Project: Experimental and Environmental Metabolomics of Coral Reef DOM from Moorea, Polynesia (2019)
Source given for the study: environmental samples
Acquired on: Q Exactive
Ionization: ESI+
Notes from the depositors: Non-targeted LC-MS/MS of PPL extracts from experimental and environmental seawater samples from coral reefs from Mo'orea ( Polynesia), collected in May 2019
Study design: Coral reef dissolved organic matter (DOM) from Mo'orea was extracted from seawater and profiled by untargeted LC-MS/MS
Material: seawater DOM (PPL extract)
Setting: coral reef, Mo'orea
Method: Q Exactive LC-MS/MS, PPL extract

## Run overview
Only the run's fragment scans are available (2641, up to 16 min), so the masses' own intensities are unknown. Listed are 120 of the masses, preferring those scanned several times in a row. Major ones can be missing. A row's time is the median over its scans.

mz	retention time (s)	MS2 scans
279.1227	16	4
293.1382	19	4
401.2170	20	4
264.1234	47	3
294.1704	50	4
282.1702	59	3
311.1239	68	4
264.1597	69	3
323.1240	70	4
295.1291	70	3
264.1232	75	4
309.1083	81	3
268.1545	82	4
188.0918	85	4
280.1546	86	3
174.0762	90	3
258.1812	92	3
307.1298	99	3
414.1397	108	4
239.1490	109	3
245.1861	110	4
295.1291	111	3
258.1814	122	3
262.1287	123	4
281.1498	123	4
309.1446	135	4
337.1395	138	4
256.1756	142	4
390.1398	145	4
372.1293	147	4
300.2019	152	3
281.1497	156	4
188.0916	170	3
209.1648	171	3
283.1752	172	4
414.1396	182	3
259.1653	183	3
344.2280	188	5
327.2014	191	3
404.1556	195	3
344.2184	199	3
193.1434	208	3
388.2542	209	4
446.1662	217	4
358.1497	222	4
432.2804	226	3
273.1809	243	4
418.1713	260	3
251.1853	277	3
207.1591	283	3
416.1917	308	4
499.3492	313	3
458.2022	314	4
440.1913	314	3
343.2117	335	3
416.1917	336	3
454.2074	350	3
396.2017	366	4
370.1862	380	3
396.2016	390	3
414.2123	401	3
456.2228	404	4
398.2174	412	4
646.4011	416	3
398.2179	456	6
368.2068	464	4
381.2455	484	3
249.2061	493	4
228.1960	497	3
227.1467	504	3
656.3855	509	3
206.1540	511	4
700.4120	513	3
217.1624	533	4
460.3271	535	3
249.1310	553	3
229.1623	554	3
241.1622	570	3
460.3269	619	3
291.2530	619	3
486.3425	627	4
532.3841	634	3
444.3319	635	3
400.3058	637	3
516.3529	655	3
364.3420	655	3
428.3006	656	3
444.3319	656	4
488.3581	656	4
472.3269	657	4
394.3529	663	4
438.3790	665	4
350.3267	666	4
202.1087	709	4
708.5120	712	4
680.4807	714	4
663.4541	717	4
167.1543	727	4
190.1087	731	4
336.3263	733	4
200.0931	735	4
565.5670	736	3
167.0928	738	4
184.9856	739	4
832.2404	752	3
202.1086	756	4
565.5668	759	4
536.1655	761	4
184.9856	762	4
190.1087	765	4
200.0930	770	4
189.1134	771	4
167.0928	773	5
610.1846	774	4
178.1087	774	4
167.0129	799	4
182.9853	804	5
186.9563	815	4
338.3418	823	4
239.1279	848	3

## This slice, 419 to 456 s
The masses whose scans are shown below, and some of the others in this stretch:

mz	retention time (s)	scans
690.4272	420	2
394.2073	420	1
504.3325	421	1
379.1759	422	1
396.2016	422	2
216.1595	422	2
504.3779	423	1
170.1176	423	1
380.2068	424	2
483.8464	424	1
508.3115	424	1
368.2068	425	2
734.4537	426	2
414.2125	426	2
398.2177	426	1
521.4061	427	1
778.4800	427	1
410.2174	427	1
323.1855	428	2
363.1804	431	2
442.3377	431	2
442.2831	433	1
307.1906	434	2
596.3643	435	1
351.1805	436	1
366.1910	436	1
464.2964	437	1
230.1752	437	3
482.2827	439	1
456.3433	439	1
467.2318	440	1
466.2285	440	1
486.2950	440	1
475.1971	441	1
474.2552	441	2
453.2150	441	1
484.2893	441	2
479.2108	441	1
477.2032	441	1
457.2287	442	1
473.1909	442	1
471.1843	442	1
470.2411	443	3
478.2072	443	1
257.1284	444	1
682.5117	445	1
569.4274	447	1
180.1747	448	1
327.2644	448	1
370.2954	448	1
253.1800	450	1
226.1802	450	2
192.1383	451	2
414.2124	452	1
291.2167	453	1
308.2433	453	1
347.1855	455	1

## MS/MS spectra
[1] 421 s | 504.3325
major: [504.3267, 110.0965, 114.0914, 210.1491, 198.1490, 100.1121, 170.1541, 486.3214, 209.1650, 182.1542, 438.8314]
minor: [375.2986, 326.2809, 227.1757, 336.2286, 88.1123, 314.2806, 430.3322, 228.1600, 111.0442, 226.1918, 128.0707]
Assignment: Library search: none. No formula scored well. Precursor loses H2O to 486.3214. Fragments with one fitting formula: 170.1541 C10H20NO+, 114.0914 C6H12NO+, 110.0965 C7H12N+, 100.1121 C6H14N+, 88.1123 C5H14N+.

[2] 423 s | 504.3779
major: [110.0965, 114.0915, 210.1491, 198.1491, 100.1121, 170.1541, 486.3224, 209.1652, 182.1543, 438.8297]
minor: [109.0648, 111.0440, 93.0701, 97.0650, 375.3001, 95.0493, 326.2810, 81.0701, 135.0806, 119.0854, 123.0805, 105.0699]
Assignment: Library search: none. No formula scored well. Fragments with one fitting formula: 170.1541 C10H20NO+, 114.0915 C6H12NO+, 110.0965 C7H12N+, 109.0648 C7H9O+, 100.1121 C6H14N+.

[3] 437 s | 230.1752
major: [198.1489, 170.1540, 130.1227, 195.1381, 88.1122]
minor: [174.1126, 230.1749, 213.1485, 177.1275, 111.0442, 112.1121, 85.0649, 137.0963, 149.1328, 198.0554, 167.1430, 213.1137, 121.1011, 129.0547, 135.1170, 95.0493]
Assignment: Ion formula C12H24NO3+; adduct and structure open.

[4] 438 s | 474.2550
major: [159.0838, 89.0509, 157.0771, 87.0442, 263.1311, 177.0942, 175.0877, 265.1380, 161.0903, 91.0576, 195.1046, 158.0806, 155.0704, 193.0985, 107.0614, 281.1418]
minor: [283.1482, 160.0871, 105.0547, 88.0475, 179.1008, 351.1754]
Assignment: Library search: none. No formula scored well. Fragments with one fitting formula: 155.0704 C8H11O3+, 105.0547 C4H9O3+, 87.0442 C4H7O2+.

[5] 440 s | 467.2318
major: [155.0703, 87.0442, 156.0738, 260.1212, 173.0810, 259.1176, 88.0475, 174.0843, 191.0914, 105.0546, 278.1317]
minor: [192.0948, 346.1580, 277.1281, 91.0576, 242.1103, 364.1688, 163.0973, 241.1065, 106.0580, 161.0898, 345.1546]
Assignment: Ion C20H36NO11+, likely [M+NH4]+ of C20H32O11; structure open. Likely class: Carboxylic acids and derivatives. The selected precursor is its M+1 isotope peak.

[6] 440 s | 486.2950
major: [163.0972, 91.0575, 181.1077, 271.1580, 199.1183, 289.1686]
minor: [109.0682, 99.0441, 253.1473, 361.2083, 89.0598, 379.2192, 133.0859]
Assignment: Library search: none. No formula scored well. Fragments with one fitting formula: 99.0441 C5H7O2+, 89.0598 C4H9O2+.

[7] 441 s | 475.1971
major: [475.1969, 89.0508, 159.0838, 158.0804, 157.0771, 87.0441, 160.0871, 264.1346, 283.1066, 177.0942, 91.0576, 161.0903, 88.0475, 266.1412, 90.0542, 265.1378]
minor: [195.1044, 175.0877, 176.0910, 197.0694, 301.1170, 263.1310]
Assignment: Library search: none. No formula scored well. Fragments with one fitting formula: 160.0871 C9H10N3+, 87.0441 C4H7O2+.

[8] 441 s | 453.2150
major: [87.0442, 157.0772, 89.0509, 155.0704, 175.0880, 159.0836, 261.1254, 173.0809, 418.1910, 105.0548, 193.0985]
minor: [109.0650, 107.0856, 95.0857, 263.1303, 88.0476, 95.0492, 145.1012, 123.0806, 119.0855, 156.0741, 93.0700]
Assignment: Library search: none. No formula scored well. Fragments with one fitting formula: 173.0809 C8H13O4+, 155.0704 C8H11O3+, 109.0650 C7H9O+, 105.0548 C4H9O3+, 87.0442 C4H7O2+.

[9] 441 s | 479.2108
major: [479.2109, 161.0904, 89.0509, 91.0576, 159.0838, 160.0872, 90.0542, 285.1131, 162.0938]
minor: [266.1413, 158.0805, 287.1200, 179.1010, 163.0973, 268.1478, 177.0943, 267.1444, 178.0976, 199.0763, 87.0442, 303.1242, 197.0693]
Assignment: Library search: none. No formula scored well. Fragments with one fitting formula: 160.0872 C9H10N3+, 87.0442 C4H7O2+.

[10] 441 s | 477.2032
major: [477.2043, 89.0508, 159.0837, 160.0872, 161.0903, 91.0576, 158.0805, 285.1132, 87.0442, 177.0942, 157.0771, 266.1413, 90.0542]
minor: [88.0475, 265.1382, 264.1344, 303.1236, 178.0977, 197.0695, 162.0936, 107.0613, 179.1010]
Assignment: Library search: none. No formula scored well. Fragments with one fitting formula: 160.0872 C9H10N3+, 87.0442 C4H7O2+.

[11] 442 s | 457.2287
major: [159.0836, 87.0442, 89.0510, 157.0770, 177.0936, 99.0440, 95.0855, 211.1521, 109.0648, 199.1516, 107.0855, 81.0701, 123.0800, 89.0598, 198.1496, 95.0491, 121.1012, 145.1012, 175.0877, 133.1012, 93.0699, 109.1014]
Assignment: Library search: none. No formula scored well. Fragments with one fitting formula: 109.0648 C7H9O+, 107.0855 C8H11+, 99.0440 C5H7O2+, 95.0855 C7H11+, 87.0442 C4H7O2+.

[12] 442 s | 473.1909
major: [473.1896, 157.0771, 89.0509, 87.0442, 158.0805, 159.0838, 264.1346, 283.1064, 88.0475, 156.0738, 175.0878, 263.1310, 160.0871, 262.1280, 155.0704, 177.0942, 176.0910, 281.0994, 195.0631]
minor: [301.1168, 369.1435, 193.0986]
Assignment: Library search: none. No formula scored well. Fragments with one fitting formula: 155.0704 C8H11O3+, 87.0442 C4H7O2+.

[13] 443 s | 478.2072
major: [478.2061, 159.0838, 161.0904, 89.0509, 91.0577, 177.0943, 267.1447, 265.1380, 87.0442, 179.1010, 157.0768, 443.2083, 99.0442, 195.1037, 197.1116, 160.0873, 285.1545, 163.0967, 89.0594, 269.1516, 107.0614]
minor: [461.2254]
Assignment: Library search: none. No formula scored well. Fragments with one fitting formula: 163.0967 C7H15O4+, 99.0442 C5H7O2+, 89.0594 C4H9O2+, 87.0442 C4H7O2+. Often a marker: 89.0594 (polyethylene glycol unit); isomers are possible.

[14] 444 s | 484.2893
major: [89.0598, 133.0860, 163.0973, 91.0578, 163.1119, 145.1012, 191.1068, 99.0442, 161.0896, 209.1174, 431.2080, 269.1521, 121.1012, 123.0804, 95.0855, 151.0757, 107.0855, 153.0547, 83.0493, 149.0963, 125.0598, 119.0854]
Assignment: Ion C25H42NO8+, likely [M+NH4]+ of C25H38O8; structure open. This scan alone may not settle the call.

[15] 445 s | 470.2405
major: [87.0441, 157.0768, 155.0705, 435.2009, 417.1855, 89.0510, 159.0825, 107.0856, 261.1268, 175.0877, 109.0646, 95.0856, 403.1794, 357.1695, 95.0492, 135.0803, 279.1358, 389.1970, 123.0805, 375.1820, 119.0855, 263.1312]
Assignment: Ion C23H36NO9+, likely [M+NH4]+ of C23H32O9; structure open. This scan alone may not settle the call.

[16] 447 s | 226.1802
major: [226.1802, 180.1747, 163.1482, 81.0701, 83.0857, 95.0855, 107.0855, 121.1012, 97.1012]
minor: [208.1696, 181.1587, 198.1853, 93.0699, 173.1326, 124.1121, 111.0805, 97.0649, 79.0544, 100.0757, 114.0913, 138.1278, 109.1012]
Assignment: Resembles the [M+H-H2O]+ spectrum of Brassylic acid (O=C(O)CCCCCCCCCCCC(=O)O, m/z 227.1642); the precursor differs by +HN -O. That gives C13H24NO2+. Probably O replaced by NH (such as acid to amide); the site is not known. Treat the relationship as a lead only.

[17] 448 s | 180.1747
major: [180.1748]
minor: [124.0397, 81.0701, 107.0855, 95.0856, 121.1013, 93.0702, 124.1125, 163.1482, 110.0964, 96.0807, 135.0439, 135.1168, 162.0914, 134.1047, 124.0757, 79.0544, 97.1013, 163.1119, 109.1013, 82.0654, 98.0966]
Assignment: Ion formula C12H22N+; adduct and structure open. May be an in-source fragment.

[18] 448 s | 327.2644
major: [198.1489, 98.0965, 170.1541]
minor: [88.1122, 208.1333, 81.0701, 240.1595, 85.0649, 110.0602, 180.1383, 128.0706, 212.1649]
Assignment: Ion C18H35N2O3+, likely [M+H]+ of C18H34N2O3; structure open.

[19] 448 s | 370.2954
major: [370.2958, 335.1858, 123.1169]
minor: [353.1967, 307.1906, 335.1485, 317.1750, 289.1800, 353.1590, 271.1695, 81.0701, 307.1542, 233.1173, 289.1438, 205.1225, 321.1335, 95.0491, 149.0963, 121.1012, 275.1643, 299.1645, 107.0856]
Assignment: Best ion formula, uncertain: C21H40NO4+. Some main peaks are unassigned, so the spectrum may be mixed.

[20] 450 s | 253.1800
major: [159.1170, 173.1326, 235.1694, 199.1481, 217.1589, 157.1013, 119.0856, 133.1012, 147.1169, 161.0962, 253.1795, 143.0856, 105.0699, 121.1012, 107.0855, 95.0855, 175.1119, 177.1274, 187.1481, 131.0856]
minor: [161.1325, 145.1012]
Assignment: Ion C15H25O3+, likely [M+H]+ of C15H24O3; structure open.

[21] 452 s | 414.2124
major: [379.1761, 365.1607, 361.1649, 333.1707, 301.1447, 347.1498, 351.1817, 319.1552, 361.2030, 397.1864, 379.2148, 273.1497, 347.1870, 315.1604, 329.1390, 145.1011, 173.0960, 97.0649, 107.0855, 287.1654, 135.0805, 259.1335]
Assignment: Ion C20H32NO8+, likely [M+NH4]+ of C20H28O8; structure open.

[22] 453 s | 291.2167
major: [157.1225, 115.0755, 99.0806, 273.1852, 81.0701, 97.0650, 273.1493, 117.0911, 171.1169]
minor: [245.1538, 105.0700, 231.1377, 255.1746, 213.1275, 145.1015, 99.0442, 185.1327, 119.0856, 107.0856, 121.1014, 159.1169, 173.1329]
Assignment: Best ion formula, uncertain: C15H31O5+. This scan alone may not settle the call.

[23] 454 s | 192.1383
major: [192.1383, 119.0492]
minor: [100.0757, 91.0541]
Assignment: Best structure, with high confidence: DEET, CCN(CC)C(=O)c1cccc(C)c1 (C12H17NO, [M+H]+). Likely class: Benzene and substituted derivatives.
Possible structures for C12H17NO [M+H]+ (probability):
- DEET, CCN(CC)C(=O)c1cccc(C)c1: 0.94
- other: 0.06

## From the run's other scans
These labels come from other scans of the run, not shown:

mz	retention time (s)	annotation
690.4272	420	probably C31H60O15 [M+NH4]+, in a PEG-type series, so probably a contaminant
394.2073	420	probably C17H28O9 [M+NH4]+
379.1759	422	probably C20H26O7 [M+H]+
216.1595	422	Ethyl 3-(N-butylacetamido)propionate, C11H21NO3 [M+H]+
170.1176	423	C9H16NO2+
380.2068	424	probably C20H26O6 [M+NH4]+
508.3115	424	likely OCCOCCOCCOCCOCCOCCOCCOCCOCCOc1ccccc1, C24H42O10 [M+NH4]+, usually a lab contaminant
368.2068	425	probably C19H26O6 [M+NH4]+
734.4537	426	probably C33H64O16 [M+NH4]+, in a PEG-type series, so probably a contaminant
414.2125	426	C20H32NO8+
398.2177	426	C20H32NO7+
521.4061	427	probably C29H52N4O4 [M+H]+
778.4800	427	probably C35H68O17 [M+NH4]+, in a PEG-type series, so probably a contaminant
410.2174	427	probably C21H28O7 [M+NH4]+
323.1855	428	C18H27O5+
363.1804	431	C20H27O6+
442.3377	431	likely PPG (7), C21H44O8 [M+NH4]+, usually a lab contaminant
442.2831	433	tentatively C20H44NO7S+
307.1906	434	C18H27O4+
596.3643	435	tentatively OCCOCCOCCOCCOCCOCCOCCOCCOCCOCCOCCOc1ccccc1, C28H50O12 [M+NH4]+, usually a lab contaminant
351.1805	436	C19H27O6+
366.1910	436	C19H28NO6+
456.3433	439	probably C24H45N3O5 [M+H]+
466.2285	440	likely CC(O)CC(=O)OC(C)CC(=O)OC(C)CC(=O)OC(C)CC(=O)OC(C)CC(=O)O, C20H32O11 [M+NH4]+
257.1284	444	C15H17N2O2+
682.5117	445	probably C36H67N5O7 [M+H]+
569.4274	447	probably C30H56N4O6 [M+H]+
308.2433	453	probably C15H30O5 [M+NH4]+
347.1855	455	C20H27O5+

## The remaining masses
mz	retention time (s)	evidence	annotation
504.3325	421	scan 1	no label
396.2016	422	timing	probably [M+NH4]+ of the molecule that gives 379.1759 (C20H26O7)
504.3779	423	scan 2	no label
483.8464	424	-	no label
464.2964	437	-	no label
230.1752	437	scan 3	C12H24NO3+
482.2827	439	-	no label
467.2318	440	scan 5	perhaps an isotope peak of C20H36NO11+
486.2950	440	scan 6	no label
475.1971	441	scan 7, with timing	probably [M+Na]+ of the molecule that gives 470.2411 (C23H32O9)
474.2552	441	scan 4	no label
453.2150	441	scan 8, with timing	probably [M+H]+ of the molecule that gives 470.2411 (C23H32O9)
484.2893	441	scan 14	probably C25H38O8 [M+NH4]+
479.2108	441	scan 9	no label
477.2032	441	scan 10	no label
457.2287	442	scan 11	no label
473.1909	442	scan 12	no label
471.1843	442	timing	probably [M+Na]+ of the molecule that gives 466.2285 (C20H32O11)
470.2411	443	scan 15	probably C23H32O9 [M+NH4]+
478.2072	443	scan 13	no label
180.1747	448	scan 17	C12H22N+
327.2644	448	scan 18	probably C18H34N2O3 [M+H]+
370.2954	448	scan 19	tentatively C21H40NO4+ (the spectrum may be mixed)
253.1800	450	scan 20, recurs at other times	probably C15H24O3 [M+H]+ (perhaps background, or a peak's tail)
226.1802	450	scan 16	C13H24NO2+
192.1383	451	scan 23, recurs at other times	DEET, C12H17NO [M+H]+ (perhaps background, or a peak's tail)
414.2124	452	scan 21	probably C20H28O8 [M+NH4]+
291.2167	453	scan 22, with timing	probably [M+H]+ of the molecule that gives 308.2433 (C15H30O5)

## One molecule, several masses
- At 422 s, 2 masses probably come from one molecule, C20H26O7: 379.1759 [M+H]+ and 396.2016 [M+NH4]+.
- At 440 s, 2 masses probably come from one molecule, likely CC(O)CC(=O)OC(C)CC(=O)OC(C)CC(=O)OC(C)CC(=O)OC(C)CC(=O)O (C20H32O11): 466.2285 [M+NH4]+ and 471.1843 [M+Na]+.
- At 443 s, 3 masses probably come from one molecule, C23H32O9: 470.2411 [M+NH4]+, 453.2150 [M+H]+ and 475.1971 [M+Na]+.
- At 453 s, 2 masses probably come from one molecule, C15H30O5: 308.2433 [M+NH4]+ and 291.2167 [M+H]+.